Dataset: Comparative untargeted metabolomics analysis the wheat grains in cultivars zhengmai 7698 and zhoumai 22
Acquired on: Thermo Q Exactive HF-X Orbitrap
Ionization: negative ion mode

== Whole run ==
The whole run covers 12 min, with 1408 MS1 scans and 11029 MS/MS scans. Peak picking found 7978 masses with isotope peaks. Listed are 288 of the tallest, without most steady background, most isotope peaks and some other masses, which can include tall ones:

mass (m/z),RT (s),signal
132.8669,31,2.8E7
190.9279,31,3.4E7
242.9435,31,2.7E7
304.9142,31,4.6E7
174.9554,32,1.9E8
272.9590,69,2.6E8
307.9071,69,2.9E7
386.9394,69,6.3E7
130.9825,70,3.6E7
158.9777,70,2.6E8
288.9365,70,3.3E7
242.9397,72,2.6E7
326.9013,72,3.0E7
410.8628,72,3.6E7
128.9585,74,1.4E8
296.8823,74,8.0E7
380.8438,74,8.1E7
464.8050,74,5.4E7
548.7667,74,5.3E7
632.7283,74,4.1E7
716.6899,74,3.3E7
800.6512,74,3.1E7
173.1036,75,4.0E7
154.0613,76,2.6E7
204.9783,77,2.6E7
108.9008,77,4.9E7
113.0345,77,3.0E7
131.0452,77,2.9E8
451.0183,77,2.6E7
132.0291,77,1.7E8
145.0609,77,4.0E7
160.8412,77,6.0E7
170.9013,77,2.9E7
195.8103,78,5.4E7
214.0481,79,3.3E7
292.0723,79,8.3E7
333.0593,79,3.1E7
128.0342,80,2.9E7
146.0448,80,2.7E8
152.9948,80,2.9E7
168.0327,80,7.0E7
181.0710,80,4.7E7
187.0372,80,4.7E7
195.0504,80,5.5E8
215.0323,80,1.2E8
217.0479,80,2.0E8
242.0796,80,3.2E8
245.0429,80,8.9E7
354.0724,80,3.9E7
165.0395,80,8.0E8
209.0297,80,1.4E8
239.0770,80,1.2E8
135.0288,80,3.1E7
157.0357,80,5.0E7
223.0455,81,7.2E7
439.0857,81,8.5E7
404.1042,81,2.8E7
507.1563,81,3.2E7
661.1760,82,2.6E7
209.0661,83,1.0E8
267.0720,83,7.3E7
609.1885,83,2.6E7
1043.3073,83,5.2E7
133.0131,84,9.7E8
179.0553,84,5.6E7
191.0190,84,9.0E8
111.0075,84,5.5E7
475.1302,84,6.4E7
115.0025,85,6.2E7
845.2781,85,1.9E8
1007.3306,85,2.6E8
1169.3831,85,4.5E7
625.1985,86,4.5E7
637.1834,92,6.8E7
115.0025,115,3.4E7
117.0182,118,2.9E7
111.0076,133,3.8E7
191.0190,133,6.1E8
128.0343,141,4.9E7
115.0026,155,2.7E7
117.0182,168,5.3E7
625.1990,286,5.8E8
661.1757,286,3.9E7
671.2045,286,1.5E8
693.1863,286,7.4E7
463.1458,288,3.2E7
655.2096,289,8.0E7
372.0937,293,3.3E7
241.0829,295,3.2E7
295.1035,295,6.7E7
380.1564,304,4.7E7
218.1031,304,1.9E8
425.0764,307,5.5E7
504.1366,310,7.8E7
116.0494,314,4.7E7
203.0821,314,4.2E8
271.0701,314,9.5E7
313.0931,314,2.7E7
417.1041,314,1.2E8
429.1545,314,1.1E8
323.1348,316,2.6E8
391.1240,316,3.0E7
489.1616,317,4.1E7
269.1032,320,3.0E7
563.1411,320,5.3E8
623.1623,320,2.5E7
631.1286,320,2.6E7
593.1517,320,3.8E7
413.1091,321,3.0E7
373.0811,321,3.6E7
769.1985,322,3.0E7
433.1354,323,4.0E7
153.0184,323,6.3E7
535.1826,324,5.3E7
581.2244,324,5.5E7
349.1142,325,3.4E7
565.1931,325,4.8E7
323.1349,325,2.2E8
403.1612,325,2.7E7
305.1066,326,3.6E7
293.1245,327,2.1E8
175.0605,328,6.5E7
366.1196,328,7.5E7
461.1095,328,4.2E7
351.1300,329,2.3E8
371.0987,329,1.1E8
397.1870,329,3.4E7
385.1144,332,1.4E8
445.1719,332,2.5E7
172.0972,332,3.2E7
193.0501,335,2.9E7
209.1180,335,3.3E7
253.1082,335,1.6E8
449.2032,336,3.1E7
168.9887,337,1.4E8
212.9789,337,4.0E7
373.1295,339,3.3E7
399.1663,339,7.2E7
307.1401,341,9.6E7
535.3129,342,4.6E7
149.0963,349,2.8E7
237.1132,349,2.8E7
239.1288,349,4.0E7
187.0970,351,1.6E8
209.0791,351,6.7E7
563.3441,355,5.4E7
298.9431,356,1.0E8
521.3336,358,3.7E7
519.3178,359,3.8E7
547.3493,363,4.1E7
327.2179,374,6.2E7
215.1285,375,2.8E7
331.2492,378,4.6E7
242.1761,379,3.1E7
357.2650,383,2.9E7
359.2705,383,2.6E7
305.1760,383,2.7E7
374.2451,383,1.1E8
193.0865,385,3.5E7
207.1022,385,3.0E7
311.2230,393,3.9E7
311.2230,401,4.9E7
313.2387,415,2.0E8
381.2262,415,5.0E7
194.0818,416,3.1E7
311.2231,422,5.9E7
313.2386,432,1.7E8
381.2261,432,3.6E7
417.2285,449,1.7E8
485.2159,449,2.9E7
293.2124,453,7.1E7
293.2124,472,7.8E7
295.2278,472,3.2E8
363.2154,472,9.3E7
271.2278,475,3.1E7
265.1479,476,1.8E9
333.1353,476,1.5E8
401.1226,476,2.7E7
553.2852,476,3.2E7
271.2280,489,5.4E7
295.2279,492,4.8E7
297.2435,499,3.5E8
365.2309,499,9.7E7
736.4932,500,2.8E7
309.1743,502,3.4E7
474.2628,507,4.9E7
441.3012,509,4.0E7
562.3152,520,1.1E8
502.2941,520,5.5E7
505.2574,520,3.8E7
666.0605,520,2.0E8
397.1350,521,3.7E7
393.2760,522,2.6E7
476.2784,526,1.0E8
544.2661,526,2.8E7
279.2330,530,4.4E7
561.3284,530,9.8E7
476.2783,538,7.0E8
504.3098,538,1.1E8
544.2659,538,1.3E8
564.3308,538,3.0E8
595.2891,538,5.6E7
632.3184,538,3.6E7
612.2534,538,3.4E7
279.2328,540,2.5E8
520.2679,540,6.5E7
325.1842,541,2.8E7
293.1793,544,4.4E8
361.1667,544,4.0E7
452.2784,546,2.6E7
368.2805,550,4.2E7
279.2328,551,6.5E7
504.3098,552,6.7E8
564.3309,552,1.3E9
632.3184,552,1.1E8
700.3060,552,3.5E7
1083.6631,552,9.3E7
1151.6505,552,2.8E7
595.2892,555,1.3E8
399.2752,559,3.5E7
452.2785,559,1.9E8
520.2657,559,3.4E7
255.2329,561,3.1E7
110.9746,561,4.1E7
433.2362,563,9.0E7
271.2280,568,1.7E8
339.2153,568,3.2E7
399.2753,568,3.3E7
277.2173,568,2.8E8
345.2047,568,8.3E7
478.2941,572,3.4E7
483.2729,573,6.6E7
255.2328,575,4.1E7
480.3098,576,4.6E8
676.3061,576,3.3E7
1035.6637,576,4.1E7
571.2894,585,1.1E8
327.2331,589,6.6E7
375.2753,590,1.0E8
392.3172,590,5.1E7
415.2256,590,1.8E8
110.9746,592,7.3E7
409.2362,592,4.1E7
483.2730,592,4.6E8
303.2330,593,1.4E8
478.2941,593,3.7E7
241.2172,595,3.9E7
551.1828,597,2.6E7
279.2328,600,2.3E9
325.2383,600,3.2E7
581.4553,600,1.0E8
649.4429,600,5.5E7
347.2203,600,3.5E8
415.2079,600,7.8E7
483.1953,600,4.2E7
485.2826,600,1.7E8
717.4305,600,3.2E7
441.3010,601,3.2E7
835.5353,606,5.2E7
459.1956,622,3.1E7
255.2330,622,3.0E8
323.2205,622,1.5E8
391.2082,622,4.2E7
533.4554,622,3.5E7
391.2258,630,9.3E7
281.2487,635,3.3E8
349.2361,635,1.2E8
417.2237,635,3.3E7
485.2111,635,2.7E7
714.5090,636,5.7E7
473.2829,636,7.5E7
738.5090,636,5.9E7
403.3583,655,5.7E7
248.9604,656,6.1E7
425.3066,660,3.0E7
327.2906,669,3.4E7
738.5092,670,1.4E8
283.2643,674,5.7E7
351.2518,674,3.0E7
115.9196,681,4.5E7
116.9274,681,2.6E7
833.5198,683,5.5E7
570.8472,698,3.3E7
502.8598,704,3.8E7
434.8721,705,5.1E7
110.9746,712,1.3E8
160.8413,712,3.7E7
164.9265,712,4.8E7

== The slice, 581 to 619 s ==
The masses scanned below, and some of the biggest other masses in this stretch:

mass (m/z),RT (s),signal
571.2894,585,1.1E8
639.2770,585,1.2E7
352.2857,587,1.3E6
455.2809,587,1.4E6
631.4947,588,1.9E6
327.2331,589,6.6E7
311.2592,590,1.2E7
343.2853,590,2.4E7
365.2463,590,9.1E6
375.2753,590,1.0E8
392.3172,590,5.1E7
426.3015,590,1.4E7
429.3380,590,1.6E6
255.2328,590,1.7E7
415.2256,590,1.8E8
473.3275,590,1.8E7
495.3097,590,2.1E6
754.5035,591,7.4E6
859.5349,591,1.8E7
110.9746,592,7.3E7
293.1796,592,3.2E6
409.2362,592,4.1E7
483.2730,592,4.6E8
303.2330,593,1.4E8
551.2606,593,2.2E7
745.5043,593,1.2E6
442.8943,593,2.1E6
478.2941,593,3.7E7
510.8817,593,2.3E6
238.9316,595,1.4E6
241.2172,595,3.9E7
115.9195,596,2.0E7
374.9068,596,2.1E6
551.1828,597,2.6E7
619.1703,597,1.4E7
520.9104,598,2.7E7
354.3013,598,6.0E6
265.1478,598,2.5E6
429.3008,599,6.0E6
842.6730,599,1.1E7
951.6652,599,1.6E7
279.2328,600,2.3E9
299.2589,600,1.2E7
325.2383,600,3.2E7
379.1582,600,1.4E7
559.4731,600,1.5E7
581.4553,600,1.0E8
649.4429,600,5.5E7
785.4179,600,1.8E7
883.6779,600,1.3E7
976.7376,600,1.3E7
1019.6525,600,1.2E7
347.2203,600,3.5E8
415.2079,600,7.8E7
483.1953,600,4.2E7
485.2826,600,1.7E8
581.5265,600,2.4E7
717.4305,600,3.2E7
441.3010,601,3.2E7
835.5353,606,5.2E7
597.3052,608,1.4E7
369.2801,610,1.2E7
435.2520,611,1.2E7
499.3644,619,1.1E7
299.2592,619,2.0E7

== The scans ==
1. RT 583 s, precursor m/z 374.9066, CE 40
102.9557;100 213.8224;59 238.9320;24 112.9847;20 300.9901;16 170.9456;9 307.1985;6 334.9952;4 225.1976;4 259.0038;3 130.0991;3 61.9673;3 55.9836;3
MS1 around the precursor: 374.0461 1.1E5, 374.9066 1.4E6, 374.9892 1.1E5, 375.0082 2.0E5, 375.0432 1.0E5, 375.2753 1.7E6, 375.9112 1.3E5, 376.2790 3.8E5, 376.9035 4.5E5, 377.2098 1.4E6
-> Likely salt cluster ion: C5H5O10ClNa5-. This scan alone may not settle the call. The spectrum may be mixed.

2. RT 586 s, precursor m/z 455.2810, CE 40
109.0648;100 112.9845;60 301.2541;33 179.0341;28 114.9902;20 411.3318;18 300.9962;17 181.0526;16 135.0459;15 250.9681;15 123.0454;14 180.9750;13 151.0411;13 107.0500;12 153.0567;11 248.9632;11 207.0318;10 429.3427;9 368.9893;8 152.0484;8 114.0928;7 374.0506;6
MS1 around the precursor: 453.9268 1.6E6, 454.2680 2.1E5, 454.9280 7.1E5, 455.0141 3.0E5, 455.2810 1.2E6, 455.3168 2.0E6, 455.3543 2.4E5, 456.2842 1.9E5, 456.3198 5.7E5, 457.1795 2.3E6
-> No annotation. The spectrum may be mixed.

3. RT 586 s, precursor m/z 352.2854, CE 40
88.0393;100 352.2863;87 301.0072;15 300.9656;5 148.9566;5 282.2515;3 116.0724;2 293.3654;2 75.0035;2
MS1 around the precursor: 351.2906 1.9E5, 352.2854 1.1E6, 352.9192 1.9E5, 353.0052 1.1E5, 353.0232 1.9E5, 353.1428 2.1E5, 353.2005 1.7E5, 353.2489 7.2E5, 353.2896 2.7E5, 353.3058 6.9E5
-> Candidate ion formulas, none certain: C21H38NO3- 0.82. Top candidate: [M-H]- of C21H39NO3.

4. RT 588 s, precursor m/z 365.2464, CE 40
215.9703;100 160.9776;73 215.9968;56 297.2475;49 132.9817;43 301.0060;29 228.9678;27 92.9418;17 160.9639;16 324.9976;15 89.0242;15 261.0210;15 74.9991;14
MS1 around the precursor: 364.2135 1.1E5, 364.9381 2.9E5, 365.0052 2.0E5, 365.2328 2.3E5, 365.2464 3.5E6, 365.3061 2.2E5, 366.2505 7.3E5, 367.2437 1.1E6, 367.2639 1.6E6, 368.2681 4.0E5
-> Tentative composition C19H38ClO4-. Another ion of the same compound would help confirm this. Much of the strong signal is not assigned to this ion.

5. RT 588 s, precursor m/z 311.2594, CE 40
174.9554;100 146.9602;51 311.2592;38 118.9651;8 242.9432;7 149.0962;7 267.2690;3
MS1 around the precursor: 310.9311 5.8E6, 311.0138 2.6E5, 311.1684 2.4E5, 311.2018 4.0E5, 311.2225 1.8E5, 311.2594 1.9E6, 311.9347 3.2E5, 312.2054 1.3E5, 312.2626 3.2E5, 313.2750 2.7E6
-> Tentative composition C19H35O3-. Another ion of the same compound would help confirm this. Much of the strong signal is not assigned to this ion. The spectrum may be mixed.

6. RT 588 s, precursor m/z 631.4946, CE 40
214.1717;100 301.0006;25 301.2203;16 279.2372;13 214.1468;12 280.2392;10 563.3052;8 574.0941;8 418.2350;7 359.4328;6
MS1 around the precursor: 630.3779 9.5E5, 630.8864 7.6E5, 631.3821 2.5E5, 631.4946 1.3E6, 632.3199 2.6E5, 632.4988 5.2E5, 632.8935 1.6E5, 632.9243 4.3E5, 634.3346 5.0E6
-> Tentative composition C39H67O6-.
Peak assignments: m/z 214.1717 C16H22-•

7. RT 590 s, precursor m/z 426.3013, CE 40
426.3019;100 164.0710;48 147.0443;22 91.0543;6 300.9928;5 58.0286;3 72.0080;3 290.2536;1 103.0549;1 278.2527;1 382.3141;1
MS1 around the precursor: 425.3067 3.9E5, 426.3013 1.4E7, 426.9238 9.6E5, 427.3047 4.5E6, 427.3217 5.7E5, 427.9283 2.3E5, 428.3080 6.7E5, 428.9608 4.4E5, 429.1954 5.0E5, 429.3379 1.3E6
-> Candidate ion formulas, none certain: C27H40NO3- 0.94. Top candidate: [M-H]- of C27H41NO3. If C27H40NO3-: peaks explained: 164.0710 C9H10NO2-, 147.0443 C9H7O2-, 91.0543 C7H7-, 72.0080 C2H2NO2-, 58.0286 C2H4NO-.

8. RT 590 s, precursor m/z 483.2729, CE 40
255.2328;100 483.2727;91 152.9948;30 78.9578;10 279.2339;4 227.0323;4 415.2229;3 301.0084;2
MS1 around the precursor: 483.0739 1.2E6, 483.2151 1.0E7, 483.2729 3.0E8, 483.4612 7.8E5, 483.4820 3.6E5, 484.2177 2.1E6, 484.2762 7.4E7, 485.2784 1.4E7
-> [M-H]- of LPG 16:0, C22H45O9P (rule-based lipid annotation). Branching and the place of the chain on the backbone are not determined.
Peak assignments: m/z 78.9578 O3P-; m/z 152.9948 C3H6O5P-; m/z 483.2727 C22H44O9P- (precursor)

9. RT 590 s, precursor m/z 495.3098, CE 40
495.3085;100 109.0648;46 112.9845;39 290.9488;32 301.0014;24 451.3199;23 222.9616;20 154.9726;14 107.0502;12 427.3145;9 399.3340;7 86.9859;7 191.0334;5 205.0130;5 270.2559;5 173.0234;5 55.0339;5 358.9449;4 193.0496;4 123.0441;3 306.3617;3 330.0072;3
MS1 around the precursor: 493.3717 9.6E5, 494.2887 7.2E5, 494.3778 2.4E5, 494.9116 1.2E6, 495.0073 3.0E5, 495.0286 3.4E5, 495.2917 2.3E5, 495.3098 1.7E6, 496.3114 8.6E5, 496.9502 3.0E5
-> Tentative composition C29H44NaO5-. Another ion of the same compound would help confirm this. The spectrum may be mixed.

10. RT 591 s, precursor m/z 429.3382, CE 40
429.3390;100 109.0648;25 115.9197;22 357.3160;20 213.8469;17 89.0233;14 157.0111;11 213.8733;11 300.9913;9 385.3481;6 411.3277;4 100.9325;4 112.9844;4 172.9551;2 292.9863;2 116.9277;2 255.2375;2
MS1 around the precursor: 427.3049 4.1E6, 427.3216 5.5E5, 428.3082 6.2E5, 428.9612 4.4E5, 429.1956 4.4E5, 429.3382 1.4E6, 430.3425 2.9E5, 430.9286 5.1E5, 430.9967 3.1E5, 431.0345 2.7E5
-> No annotation.

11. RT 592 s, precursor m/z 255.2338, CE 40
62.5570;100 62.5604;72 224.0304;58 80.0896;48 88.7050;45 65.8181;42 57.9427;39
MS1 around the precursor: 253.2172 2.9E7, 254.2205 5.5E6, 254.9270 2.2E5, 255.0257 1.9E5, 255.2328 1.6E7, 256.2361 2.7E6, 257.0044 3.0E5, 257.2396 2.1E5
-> Ion formula C16H31O2-; adduct and structure open. May be an in-source fragment. Much of the strong signal is not assigned to this ion.

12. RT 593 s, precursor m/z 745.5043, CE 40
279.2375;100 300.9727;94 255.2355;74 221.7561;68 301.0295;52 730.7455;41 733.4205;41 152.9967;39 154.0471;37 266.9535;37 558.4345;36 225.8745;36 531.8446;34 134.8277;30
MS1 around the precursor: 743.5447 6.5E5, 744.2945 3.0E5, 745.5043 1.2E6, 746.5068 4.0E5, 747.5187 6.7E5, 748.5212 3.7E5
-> Ion formula C40H74O10P-; adduct and structure open. This scan alone may not settle the call.

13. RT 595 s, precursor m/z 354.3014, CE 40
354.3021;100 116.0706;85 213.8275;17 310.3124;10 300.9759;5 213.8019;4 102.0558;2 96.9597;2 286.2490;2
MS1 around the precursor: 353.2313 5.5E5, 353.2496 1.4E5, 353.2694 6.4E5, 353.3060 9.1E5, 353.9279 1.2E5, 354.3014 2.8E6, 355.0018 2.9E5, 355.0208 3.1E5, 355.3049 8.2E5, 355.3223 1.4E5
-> Candidate ion formulas, none certain: C21H40NO3- 0.81. Top candidate: [M-H]- of C21H41NO3.

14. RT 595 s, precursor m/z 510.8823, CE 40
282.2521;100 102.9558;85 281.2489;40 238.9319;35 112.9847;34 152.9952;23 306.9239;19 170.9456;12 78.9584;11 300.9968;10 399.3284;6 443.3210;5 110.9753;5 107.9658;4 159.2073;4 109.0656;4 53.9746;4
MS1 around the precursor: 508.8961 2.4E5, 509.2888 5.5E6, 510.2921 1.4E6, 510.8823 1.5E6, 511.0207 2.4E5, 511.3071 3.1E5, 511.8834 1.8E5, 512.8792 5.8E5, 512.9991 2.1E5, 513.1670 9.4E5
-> Reads as inorganic or metal-containing ion. The spectrum may be mixed.

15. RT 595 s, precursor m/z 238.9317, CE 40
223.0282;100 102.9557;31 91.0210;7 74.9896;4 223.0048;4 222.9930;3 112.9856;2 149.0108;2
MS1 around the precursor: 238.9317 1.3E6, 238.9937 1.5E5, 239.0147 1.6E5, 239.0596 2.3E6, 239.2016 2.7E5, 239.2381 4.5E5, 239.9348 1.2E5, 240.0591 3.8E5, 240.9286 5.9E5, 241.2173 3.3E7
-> Likely salt cluster ion: C3H3O6ClNa3-. This scan alone may not settle the call. The spectrum may be mixed.

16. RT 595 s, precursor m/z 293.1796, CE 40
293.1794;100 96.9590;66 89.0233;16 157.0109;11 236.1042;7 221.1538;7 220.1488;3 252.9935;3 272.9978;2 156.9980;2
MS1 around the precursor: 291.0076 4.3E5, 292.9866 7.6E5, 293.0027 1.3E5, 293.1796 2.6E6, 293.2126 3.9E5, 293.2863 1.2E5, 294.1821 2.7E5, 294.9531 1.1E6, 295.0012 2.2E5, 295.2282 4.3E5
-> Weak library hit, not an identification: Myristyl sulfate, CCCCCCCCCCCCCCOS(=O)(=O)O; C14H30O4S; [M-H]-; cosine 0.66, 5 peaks. Candidate ion formulas, none certain: C14H29O4S- 0.52. Top candidate: [M-H]- of C14H30O4S. If C14H29O4S-: fragments: 221.1538 C14H21O2-, 96.9590 HO4S-, 89.0233 C3H5O3-.

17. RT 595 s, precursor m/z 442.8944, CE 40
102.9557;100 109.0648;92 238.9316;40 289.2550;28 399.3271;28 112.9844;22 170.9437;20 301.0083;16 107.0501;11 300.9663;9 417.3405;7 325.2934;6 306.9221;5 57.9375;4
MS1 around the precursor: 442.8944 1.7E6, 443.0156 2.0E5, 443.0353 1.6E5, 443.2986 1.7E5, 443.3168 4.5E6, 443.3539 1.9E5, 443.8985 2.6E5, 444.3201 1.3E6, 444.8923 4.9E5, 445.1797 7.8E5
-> Reads as inorganic or metal-containing ion. This scan alone may not settle the call. The spectrum may be mixed.

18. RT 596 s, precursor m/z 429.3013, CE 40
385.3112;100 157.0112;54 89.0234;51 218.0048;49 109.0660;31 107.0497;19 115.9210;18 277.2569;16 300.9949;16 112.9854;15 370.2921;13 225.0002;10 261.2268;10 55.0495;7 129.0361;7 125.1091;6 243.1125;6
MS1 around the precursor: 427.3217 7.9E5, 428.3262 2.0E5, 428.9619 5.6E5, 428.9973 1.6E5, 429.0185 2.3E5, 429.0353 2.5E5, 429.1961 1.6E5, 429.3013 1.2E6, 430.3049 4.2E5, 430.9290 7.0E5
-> Not annotated. The spectrum may be mixed.

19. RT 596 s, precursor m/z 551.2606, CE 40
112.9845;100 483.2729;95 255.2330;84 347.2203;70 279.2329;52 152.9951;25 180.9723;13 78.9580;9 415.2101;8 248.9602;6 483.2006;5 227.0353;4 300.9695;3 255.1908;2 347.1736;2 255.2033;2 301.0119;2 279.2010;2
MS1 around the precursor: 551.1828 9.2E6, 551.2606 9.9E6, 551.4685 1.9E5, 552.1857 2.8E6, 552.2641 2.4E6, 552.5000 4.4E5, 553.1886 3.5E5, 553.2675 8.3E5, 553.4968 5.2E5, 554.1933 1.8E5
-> Appears at about the same time as scan 8, and together they fit one molecule, C22H45O9P, as [M-H]- there and [M-H+HCOONa]- here. The ion is then C23H45NaO11P-.

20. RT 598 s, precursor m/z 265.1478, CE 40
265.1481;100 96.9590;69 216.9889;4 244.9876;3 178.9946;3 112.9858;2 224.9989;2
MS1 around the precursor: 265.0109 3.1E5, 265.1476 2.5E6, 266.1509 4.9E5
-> Candidate ion formulas, none certain: C12H25O4S- 0.51. Top candidate: [M-H]- of C12H26O4S.

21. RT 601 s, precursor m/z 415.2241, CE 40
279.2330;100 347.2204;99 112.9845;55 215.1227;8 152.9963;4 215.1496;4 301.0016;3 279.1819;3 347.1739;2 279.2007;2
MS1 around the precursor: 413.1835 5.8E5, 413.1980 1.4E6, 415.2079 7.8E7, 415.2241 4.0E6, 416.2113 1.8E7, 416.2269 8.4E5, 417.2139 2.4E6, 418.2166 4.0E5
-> Tentative composition C21H36O6P-. This scan alone may not settle the call. The spectrum may be mixed.

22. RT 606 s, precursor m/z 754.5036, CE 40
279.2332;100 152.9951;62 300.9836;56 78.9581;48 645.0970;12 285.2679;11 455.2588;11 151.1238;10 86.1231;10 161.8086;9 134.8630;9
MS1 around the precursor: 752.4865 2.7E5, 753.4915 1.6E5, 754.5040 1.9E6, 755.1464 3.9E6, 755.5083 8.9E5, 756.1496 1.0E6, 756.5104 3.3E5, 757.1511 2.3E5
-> Tentative composition C41H73NO9P-. The spectrum may be mixed.

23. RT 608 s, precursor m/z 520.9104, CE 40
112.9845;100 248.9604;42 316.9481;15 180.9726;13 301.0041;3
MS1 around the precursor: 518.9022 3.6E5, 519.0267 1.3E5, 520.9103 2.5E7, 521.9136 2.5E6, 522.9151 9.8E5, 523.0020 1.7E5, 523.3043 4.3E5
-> Reads as inorganic or metal-containing ion.

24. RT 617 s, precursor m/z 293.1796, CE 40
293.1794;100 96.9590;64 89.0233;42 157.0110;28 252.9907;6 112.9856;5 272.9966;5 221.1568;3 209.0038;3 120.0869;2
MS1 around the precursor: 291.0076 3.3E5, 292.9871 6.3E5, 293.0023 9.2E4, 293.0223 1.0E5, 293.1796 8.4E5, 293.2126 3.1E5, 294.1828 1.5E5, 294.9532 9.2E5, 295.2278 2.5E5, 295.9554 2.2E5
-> Candidate ion formulas, none certain: C14H29O4S- 0.45. The spectrum may be mixed.

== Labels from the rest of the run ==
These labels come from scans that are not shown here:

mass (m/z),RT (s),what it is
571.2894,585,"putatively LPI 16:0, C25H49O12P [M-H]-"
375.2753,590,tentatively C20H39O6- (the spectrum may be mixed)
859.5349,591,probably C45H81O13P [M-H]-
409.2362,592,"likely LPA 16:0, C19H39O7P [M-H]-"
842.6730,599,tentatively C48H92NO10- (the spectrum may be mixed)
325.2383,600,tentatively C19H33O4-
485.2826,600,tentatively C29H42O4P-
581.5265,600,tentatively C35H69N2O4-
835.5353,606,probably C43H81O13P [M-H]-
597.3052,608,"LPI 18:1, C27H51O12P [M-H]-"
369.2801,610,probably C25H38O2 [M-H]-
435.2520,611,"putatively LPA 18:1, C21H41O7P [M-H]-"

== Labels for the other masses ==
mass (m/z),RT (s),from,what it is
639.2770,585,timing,probably [M-H+HCOONa]- of the molecule that gives 571.2894 (putatively LPI 16:0)
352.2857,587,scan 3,not assigned
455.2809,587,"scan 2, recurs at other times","not assigned (perhaps background, or a peak's tail)"
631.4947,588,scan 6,tentatively C39H67O6-
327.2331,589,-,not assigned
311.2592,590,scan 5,tentatively C19H35O3- (the spectrum may be mixed)
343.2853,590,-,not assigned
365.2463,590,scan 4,tentatively C19H38ClO4- (the spectrum may be mixed)
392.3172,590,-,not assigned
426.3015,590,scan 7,not assigned
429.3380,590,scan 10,not assigned
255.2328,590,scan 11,probably C16H31O2- (the spectrum may be mixed)
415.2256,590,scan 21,tentatively C21H36O6P- (the spectrum may be mixed)
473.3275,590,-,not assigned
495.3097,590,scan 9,tentatively C29H44NaO5- (the spectrum may be mixed)
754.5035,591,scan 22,tentatively C41H73NO9P- (the spectrum may be mixed)
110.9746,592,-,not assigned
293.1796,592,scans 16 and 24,not assigned
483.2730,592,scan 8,"LPG 16:0, C22H45O9P [M-H]-"
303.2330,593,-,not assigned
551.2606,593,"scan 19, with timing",probably [M-H+HCOONa]- of the molecule that gives 483.2730 (LPG 16:0)
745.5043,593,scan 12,probably C40H74O10P-
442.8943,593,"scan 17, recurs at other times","probably an inorganic or metal-containing ion (perhaps background, or a peak's tail)"
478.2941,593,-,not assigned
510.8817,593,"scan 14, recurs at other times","probably an inorganic or metal-containing ion (perhaps background, or a peak's tail)"
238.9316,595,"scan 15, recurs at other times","probably a salt cluster ion (perhaps background, or a peak's tail)"
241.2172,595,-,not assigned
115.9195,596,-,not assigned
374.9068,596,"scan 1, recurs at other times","probably a salt cluster ion (perhaps background, or a peak's tail)"
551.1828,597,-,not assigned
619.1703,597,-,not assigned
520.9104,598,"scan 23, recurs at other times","probably an inorganic or metal-containing ion (perhaps background, or a peak's tail)"
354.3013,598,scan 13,not assigned
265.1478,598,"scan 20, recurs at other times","not assigned (perhaps background, or a peak's tail)"
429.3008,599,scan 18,not assigned
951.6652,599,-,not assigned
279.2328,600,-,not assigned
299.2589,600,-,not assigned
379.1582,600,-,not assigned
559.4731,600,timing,probably [2M-H]- of the molecule that gives 325.2383 (tentatively C18H32O2)
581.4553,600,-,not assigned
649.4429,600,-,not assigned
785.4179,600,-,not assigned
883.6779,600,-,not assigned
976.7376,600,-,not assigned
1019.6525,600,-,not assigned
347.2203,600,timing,probably [M-H+HCOONa]- of the molecule that gives 325.2383 (tentatively C18H32O2)
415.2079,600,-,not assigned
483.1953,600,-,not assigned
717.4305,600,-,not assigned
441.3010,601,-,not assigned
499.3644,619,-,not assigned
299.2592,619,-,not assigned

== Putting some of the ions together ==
- At 585 s, 2 masses probably come from one molecule, putatively LPI 16:0 (C25H49O12P): 571.2894 [M-H]- and 639.2770 [M-H+HCOONa]-.
- At 592 s, 2 masses probably come from one molecule, LPG 16:0 (C22H45O9P): 483.2730 [M-H]- and 551.2606 [M-H+HCOONa]-.
- At 600 s, 3 masses probably come from one molecule, C18H32O2: 325.2383 [M+HCOO]-, 347.2203 [M-H+HCOONa]- and 559.4731 [2M-H]-.